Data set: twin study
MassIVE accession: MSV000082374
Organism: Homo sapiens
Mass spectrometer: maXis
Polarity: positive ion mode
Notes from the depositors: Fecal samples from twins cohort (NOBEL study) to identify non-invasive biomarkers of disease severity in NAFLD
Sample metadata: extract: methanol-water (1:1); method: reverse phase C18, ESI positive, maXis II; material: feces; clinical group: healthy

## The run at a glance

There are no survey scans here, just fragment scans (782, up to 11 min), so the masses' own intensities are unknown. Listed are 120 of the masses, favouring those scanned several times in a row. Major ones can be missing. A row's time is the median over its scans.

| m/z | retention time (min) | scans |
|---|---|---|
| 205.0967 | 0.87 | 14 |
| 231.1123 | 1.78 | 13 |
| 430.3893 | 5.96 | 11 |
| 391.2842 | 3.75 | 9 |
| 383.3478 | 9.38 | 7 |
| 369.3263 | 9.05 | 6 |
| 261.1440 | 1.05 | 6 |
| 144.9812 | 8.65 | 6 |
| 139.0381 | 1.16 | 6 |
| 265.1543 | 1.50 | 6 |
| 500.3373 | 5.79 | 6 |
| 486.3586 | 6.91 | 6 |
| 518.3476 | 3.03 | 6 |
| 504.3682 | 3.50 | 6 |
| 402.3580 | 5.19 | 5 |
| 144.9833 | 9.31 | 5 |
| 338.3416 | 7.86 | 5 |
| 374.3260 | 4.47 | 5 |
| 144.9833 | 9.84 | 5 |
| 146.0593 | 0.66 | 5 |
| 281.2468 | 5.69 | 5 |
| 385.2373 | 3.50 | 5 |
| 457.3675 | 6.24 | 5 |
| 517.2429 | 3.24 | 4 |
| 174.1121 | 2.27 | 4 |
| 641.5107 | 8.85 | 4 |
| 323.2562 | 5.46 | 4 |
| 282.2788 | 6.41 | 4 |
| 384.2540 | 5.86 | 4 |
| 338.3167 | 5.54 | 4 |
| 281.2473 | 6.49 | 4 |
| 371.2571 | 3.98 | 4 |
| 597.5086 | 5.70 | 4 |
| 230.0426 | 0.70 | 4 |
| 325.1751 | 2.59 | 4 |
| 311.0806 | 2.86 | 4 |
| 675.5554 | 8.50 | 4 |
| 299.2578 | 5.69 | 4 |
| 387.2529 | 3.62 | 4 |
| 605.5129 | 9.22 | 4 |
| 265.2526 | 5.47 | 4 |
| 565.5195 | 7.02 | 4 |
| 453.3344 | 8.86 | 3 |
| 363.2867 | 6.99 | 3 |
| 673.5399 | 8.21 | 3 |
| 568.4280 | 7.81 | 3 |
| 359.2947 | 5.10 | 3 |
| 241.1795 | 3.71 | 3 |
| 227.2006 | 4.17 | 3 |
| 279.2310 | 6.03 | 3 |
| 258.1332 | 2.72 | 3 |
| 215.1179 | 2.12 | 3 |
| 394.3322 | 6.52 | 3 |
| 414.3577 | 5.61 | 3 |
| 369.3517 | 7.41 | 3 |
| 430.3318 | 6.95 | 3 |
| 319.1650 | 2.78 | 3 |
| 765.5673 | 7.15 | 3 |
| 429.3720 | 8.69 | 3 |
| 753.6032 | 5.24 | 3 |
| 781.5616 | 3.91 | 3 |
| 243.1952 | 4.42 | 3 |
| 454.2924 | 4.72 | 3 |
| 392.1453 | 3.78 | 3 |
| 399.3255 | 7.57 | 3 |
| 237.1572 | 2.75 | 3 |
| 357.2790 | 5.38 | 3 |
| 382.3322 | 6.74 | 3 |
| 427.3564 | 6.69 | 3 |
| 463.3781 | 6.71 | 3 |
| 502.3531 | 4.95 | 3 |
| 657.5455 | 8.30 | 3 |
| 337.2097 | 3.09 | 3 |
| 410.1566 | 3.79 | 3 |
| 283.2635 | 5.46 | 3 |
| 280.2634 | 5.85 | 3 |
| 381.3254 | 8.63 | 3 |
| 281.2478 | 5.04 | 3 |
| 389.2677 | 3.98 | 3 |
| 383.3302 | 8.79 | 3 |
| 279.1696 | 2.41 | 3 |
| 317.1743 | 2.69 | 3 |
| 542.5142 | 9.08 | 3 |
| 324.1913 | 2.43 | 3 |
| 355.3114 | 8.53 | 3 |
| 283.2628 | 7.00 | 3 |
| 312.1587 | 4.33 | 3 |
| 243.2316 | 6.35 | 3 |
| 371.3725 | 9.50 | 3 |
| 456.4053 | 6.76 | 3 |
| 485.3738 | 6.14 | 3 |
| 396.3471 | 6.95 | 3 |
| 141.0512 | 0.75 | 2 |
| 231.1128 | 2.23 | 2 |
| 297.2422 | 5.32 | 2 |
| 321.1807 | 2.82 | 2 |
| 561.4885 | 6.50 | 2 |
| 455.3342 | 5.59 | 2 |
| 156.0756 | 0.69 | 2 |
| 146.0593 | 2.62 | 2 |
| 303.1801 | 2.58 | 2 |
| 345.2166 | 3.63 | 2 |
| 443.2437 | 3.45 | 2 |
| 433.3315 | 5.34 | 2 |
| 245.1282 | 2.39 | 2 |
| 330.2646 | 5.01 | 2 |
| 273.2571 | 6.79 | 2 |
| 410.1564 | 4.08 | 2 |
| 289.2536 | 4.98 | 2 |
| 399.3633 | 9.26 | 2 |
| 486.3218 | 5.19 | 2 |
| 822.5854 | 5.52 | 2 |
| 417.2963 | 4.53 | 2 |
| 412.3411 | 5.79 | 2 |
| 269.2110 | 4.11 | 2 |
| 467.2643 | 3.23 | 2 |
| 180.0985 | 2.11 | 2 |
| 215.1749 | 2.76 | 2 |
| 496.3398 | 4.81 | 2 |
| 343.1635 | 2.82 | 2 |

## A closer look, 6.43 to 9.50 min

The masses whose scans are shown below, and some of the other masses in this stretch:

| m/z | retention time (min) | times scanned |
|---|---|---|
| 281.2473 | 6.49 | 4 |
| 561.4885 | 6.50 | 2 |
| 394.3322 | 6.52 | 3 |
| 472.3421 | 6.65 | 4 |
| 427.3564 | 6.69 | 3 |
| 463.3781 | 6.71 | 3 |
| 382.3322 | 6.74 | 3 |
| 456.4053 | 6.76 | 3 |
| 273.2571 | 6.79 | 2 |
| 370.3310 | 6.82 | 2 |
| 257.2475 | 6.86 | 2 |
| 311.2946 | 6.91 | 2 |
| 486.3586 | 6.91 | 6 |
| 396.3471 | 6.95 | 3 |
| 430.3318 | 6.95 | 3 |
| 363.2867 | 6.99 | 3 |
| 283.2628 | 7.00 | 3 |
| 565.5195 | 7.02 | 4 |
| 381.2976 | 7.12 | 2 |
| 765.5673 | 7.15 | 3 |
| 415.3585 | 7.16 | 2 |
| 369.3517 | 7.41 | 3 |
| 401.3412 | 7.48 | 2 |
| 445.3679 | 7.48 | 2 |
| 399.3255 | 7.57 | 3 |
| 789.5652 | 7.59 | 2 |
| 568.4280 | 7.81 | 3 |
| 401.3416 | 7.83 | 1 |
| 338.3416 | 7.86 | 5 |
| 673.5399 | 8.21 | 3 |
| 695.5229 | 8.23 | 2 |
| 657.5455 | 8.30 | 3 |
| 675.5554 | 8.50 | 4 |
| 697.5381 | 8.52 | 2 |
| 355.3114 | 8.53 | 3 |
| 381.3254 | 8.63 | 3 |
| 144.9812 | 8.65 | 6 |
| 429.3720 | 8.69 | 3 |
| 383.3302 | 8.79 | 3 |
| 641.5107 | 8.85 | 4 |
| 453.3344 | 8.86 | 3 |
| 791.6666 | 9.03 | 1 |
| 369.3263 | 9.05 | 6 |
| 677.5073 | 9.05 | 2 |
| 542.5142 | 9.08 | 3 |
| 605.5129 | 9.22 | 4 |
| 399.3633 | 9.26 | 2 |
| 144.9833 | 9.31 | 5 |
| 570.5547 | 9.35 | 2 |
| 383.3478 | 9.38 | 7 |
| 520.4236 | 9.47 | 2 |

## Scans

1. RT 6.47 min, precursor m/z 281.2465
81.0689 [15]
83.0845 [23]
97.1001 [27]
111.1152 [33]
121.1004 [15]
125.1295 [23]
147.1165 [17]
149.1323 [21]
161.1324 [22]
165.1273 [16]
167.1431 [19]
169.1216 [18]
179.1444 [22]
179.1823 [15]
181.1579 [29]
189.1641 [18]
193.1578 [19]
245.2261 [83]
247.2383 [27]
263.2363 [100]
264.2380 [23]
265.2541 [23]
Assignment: Ion formula C18H33O2+; adduct and structure open. Class: Fatty Acyls.
Assigned peaks: 81.0689: C6H9+; 83.0845: C6H11+; 97.1001: C7H13+; 121.1004: C9H13+; 147.1165: C11H15+; 149.1323: C11H17+; 165.1273: C11H17O+; 167.1431: C11H19O+; 169.1216: C10H17O2+; 181.1579: C12H21O+; 193.1578: C13H21O+ (loss of C5H12O); 245.2261: C18H29+ (loss of 2 H2O); 263.2363: C18H31O+ (loss of H2O)

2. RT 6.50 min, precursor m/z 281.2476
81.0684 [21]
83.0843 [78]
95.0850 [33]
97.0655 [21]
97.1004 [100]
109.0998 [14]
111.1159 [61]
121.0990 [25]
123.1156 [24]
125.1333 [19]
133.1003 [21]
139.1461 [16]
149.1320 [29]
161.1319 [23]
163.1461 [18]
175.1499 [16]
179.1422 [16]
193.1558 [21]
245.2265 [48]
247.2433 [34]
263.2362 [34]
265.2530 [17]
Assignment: C18H33O2+; most likely C18H32O2 as [M+H]+. No structure assigned.
Assigned peaks: 83.0843: C6H11+; 95.0850: C7H11+; 97.1004: C7H13+; 109.0998: C8H13+; 111.1159: C8H15+; 123.1156: C9H15+; 133.1003: C10H13+; 149.1320: C11H17+; 179.1422: C12H19O+; 245.2265: C18H29+ (loss of 2 H2O); 263.2362: C18H31O+ (loss of H2O)

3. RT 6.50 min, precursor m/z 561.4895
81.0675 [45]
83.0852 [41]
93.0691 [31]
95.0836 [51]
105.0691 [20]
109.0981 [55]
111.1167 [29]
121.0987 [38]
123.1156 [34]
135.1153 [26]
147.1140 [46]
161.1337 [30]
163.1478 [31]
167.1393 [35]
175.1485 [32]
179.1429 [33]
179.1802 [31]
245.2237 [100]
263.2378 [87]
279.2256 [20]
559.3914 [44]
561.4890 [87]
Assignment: Elutes with scan 2, and together they fit one molecule, C18H32O2, as [M+H]+ there and [2M+H]+ here. Without that clue: Small ions: 163.1478 C12H19+, 111.1167 C8H15+, 105.0691 C8H9+, 93.0691 C7H9+, 83.0852 C6H11+.

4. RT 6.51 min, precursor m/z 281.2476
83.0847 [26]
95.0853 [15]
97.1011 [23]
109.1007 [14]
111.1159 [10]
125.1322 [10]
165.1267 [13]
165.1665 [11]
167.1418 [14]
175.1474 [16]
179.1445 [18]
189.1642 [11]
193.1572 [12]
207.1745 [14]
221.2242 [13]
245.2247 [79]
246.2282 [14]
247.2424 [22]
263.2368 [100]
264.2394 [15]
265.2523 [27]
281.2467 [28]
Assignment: Ion formula C18H33O2+; adduct and structure open.
Assigned peaks: 83.0847: C6H11+; 95.0853: C7H11+; 97.1011: C7H13+; 109.1007: C8H13+; 111.1159: C8H15+; 125.1322: C9H17+; 165.1267: C11H17O+; 167.1418: C11H19O+; 193.1572: C13H21O+ (loss of C5H12O); 207.1745: C14H23O+ (loss of C4H10O); 245.2247: C18H29+ (loss of 2 H2O); 263.2368: C18H31O+ (loss of H2O); 281.2467: C18H33O2+ (precursor)

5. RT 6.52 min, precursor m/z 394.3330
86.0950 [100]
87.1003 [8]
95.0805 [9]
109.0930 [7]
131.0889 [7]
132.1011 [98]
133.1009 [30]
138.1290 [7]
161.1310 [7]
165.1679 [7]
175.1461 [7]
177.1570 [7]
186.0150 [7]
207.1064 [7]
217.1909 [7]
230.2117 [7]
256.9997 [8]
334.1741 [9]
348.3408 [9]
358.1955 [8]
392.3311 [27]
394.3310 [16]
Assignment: Ion formula C24H44NO3+; adduct and structure open. This scan alone may not settle the call.
Assigned peaks: 132.1011: C6H14NO2+; 133.1009: C10H13+; 161.1310: C12H17+; 394.3310: C24H44NO3+ (precursor)

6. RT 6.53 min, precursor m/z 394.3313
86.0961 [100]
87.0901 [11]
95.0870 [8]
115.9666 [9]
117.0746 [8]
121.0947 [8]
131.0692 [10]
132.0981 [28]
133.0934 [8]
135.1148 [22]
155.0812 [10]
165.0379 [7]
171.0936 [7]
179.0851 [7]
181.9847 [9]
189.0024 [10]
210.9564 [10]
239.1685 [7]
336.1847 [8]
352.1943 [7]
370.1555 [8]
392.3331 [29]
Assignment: A weak lead: FA 18:2 amide of leucine, C24H43NO3, [M+H]+. Much of the strong signal is not assigned to this ion.

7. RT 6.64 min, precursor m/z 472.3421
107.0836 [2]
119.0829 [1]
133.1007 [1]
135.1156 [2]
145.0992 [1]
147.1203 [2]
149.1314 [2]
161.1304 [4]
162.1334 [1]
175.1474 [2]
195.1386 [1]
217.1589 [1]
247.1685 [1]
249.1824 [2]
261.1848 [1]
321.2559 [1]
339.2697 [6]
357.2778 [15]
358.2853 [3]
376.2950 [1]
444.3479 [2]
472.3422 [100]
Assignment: Ion formula probably C29H46NO4+.
Assigned peaks: 133.1007: C10H13+; 135.1156: C10H15+; 149.1314: C11H17+; 175.1474: C13H19+; 217.1589: C15H21O+; 247.1685: C16H23O2+; 261.1848: C17H25O2+; 321.2559: C24H33+; 357.2778: C24H37O2+; 358.2853: C24H38O2+•; 472.3422: C29H46NO4+ (precursor)

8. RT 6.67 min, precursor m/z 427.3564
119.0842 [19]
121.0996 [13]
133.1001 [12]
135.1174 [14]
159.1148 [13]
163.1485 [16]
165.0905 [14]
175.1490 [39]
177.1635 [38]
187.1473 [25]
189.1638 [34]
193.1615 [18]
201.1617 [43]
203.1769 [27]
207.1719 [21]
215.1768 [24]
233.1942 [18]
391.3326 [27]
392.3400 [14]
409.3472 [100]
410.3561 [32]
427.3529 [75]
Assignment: Ion formula C29H47O2+; adduct and structure open.

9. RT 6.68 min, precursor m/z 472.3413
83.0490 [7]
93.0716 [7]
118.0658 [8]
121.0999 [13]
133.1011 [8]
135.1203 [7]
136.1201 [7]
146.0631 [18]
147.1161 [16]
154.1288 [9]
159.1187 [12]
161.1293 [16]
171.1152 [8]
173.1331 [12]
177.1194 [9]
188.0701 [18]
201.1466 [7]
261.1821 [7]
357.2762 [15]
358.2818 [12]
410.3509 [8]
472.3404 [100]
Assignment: Ion formula probably C29H46NO4+.

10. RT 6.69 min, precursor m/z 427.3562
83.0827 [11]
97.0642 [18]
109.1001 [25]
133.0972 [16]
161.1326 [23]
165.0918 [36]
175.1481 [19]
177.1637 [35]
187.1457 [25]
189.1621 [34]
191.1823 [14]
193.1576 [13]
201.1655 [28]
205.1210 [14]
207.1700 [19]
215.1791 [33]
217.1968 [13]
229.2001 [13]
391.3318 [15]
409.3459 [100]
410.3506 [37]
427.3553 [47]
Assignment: Ion formula C29H47O2+; adduct and structure open.
Assigned peaks: 97.0642: C6H9O+; 109.1001: C8H13+; 161.1326: C12H17+; 175.1481: C13H19+; 177.1637: C13H21+; 189.1621: C14H21+; 193.1576: C13H21O+; 205.1210: C13H17O2+; 215.1791: C16H23+; 409.3459: C29H45O+ (loss of H2O); 427.3553: C29H47O2+ (precursor)

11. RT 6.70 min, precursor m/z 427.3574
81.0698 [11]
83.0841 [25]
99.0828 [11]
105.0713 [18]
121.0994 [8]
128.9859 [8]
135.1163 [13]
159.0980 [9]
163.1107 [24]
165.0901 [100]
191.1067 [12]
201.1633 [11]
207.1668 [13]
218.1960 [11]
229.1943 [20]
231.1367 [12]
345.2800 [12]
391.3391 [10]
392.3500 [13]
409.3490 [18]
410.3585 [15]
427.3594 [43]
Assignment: Ion formula probably C29H47O2+.
Assigned peaks: 81.0698: C6H9+; 135.1163: C10H15+; 163.1107: C11H15O+; 165.0901: C10H13O2+; 191.1067: C12H15O2+; 201.1633: C15H21+; 229.1943: C17H25+; 231.1367: C15H19O2+; 427.3594: C29H47O2+ (precursor)

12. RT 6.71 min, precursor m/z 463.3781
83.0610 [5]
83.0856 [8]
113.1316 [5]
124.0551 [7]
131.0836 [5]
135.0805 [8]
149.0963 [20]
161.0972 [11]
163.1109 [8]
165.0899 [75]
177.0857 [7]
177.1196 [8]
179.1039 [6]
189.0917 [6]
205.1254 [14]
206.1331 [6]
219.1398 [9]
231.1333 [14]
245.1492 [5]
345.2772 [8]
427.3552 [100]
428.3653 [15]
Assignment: Tentatively Cc1c(C)c2c(c(C)c1O)CCC(C)(CCCC(C)CCCC(C)(O)CCCC(C)(C)O)O2 or a related isomer (C29H50O4, [M+H]+).
Chance of each structure for C29H50O4 [M+H]+: Cc1c(C)c2c(c(C)c1O)CCC(C)(CCCC(C)CCCC(C)(O)CCCC(C)(C)O)O2: 0.37; CC1=C(C)C(=O)C(CCC(C)(O)CCCC(C)CCCC(C)CCCC(C)(C)O)=C(C)C1=O: 0.10; Cc1c(C)c2c(c(C)c1O)CCC(C)(CCCC(C)CC(O)CC(C)CCCC(C)(C)O)O2: 0.09; Cc1c(C)c2c(c(C)c1O)CC(O)C(C)(CCCC(C)CCCC(C)CCCC(C)CO)O2 (in silico): 0.04; other: 0.40
Assigned peaks: 83.0856: C6H11+; 113.1316: C8H17+; 135.0805: C9H11O+; 149.0963: C10H13O+; 163.1109: C11H15O+; 165.0899: C10H13O2+; 345.2772: C23H37O2+; 427.3552: C29H47O2+ (loss of 2 H2O)

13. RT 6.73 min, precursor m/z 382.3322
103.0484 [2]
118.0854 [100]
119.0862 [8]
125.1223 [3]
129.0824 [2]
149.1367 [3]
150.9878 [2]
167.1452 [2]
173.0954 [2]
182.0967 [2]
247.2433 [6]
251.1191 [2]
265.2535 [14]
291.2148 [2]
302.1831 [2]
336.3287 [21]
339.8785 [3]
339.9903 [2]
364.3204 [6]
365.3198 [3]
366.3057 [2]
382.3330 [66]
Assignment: Formula candidates: C23H44NO3+ 0.71. If right, neutral C23H43NO3, [M+H]+. Assuming C23H44NO3+: assigned ions: 364.3204 C23H42NO2+, 118.0854 C5H12NO2+. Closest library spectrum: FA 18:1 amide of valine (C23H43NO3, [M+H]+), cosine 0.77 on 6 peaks; too weak to name it.

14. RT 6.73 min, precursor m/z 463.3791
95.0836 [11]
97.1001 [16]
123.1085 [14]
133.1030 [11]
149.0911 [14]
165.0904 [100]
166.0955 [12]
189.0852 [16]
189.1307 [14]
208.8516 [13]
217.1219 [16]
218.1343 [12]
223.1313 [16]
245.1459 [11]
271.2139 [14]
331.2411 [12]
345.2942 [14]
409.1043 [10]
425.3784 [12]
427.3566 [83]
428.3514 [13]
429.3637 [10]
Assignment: Ion formula C29H51O4+; adduct and structure open. This scan alone may not settle the call.
Chance of each structure for C29H50O4 [M+H]+: Alpha-Tocospiro A, CC(=O)C1(O)C(C)=C(C)C(=O)C12CCC(C)(CCCC(C)CCCC(C)CCCC(C)C)O2: 0.12; CC(=O)C12OC(C)(CCCC(C)CCCC(C)CCCC(C)C)CCC1(O)C(=O)C(C)=C2C: 0.06; CC1=C(C)C(=O)C(CCC(C)(O)CCCC(C)CCCC(C)CCCC(C)(C)O)=C(C)C1=O: 0.03; other: 0.79
Assigned peaks: 97.1001: C7H13+; 165.0904: C10H13O2+; 217.1219: C14H17O2+; 223.1313: C13H19O3+; 427.3566: C29H47O2+ (loss of 2 H2O)

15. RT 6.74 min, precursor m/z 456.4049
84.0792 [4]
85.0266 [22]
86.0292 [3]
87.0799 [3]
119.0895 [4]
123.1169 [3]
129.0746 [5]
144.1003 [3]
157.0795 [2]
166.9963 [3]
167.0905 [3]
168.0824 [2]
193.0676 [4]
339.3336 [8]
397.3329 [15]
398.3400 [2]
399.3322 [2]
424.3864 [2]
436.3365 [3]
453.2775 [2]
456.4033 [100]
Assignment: Ion formula probably C27H54NO4+.

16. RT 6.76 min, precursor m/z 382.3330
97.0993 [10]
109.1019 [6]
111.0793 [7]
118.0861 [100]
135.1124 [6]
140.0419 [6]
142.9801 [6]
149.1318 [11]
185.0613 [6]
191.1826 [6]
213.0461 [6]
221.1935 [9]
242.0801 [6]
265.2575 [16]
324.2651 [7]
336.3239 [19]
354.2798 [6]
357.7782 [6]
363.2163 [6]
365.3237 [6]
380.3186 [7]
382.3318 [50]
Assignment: A weak lead: FA 18:1 amide of valine, C23H43NO3, [M+H]+. This scan alone may not settle the call.
Assigned peaks: 111.0793: C7H11O+; 118.0861: C5H12NO2+; 149.1318: C11H17+; 336.3239: C22H42NO+ (loss of CH2O2); 382.3318: C23H44NO3+ (precursor)

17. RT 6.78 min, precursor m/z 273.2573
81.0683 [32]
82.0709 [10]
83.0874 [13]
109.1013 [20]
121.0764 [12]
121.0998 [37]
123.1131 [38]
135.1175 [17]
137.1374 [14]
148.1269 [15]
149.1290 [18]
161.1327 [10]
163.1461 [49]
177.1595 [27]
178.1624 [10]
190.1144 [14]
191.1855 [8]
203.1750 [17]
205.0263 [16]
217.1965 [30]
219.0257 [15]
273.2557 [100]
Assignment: Ion formula C20H33+; adduct and structure open. Much of the strong signal is not assigned to this ion.

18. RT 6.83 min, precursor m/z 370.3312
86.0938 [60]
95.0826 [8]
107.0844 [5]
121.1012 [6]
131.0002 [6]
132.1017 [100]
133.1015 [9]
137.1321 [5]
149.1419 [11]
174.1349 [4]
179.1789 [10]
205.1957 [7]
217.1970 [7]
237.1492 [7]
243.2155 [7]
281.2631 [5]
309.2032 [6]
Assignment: Ion formula C22H44NO3+; adduct and structure open. This scan alone may not settle the call.
Assigned peaks: 107.0844: C8H11+; 121.1012: C9H13+; 132.1017: C6H14NO2+; 133.1015: C10H13+; 137.1321: C10H17+; 179.1789: C13H23+

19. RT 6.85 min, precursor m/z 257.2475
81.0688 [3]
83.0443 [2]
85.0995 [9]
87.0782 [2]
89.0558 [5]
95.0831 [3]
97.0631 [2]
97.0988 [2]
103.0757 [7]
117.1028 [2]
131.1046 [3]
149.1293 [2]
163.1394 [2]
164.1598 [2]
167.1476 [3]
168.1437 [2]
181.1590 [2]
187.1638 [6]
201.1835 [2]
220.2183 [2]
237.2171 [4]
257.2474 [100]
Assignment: Ion formula C16H33O2+; adduct and structure open.

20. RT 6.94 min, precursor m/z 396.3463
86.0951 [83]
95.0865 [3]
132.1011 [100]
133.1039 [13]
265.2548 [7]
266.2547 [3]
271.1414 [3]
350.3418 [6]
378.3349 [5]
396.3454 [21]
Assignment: C24H45NO3, seen as [M+H]+: FA 18:1 amide of leucine.
Assigned peaks: 132.1011: C6H14NO2+; 350.3418: C23H44NO+ (loss of CH2O2); 396.3454: C24H46NO3+ (precursor)

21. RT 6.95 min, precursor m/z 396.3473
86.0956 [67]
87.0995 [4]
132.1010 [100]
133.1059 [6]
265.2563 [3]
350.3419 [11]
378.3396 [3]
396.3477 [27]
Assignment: Lipid FA 18:1 amide of leucine (C24H45NO3, [M+H]+), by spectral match.
Assigned peaks: 86.0956: C5H12N+; 132.1010: C6H14NO2+; 350.3419: C23H44NO+ (loss of CH2O2); 396.3477: C24H46NO3+ (precursor)

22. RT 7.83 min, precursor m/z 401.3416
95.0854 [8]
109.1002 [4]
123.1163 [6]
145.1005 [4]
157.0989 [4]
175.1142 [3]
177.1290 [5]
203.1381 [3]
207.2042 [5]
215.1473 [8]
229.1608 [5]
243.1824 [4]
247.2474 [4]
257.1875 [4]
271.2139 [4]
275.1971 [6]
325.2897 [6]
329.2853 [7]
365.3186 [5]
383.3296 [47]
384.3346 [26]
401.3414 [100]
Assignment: Ion formula C27H45O2+; adduct and structure open.
Chance of each structure for C27H44O2 [M+H]+: alfacalcidol, C=C1C(=CC=C2CCCC3(C)C2CCC3C(C)CCCC(C)C)CC(O)CC1O: 0.34; 7-Dehydrocholesterol 5,6-oxide, CC(C)CCCC(C)C1CCC2C3=CC4OC45CC(O)CCC5(C)C3CCC21C: 0.08; cholesta-5,7-dien-3beta,25-diol, CC(CCCC(C)(C)O)C1CCC2C3=CC=C4CC(O)CCC4(C)C3CCC21C: 0.06; 7-alpha-hydroxy-4-cholesten-3-one, CC(C)CCCC(C)C1CCC2C3C(O)CC4=CC(=O)CCC4(C)C3CCC12C: 0.05; other: 0.47
Assigned peaks: 95.0854: C7H11+; 109.1002: C8H13+; 123.1163: C9H15+; 145.1005: C11H13+; 365.3186: C27H41+ (loss of 2 H2O); 383.3296: C27H43O+ (loss of H2O); 401.3414: C27H45O2+ (precursor)

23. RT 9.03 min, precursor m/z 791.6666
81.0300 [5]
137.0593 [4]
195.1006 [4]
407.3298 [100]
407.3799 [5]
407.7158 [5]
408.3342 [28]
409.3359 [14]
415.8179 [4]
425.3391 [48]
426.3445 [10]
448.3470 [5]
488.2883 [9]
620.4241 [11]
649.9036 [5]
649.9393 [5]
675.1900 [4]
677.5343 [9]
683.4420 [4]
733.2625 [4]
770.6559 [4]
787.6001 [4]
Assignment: Ion formula C54H88NaO2+; adduct and structure open.
Assigned peaks: 81.0300: C3H6NaO+; 137.0593: C8H9O2+; 407.3298: C29H43O+

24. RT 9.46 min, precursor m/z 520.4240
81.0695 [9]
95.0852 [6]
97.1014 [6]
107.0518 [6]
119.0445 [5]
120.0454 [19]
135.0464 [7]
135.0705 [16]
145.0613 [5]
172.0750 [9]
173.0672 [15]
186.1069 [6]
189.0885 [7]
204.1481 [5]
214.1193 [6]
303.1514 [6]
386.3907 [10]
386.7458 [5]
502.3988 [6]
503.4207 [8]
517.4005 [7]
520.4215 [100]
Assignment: Small ions: 97.1014 C7H13+, 95.0852 C7H11+, 81.0695 C6H9+.

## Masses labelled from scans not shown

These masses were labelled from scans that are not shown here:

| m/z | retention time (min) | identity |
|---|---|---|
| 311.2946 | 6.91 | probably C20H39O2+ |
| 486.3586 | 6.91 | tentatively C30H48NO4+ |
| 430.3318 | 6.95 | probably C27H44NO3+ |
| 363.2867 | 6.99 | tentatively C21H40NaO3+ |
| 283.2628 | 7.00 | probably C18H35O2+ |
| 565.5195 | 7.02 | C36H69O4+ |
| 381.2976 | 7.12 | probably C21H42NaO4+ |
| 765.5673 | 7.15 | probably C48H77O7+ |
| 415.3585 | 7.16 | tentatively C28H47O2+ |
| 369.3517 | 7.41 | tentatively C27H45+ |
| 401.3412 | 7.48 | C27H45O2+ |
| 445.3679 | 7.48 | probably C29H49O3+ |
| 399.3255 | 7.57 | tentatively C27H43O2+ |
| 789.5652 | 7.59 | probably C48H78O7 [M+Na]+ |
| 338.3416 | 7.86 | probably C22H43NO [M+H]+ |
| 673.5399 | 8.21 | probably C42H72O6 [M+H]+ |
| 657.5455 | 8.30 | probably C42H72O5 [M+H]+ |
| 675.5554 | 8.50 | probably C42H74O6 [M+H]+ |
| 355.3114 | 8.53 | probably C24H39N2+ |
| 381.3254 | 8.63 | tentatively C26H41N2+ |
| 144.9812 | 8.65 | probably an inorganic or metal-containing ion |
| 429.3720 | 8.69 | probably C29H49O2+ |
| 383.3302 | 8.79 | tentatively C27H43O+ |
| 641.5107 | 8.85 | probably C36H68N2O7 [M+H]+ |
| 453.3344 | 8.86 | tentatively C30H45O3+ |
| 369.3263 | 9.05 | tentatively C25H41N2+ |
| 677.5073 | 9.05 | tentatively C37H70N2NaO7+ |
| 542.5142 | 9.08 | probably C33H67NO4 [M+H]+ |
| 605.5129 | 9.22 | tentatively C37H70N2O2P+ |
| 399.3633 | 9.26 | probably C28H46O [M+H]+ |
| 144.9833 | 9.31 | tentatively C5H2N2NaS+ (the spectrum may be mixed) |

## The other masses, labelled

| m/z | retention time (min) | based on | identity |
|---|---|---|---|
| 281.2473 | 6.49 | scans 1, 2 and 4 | probably C18H32O2 [M+H]+ |
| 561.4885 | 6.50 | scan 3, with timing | probably [2M+H]+ of the molecule that gives 281.2473 (C18H32O2) |
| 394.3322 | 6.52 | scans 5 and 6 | tentatively FA 18:2 amide of leucine, C24H43NO3 [M+H]+ (the spectrum may be mixed) |
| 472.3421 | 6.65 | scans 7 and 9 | tentatively C29H46NO4+ |
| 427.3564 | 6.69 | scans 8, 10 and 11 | probably C29H47O2+ |
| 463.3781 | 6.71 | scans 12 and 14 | tentatively Cc1c(C)c2c(c(C)c1O)CCC(C)(CCCC(C)CCCC(C)(O)CCCC(C)(C)O)O2 or an isomer, C29H50O4 [M+H]+ |
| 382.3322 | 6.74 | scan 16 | tentatively FA 18:1 amide of valine, C23H43NO3 [M+H]+ |
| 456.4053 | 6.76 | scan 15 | tentatively C27H54NO4+ |
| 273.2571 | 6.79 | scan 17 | probably C20H33+ (the spectrum may be mixed) |
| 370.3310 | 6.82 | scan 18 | probably C22H44NO3+ |
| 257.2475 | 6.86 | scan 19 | probably C16H33O2+ |
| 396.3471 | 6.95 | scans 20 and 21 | putatively FA 18:1 amide of leucine, C24H45NO3 [M+H]+ |
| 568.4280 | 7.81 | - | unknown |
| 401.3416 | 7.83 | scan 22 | C27H45O2+ |
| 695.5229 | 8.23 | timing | probably [M+Na]+ of the molecule that gives 673.5399 (C42H72O6) |
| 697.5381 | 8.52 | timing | probably [M+Na]+ of the molecule that gives 675.5554 (C42H74O6) |
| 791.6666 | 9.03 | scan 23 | C54H88NaO2+ |
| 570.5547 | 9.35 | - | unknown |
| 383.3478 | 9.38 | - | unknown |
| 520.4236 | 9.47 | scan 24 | unknown |

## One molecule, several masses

- At 6.49 min, 2 masses probably come from one molecule, C18H32O2: 281.2473 [M+H]+ and 561.4885 [2M+H]+.
- At 8.21 min, 2 masses probably come from one molecule, C42H72O6: 673.5399 [M+H]+ and 695.5229 [M+Na]+.
- At 8.50 min, 2 masses probably come from one molecule, C42H74O6: 675.5554 [M+H]+ and 697.5381 [M+Na]+.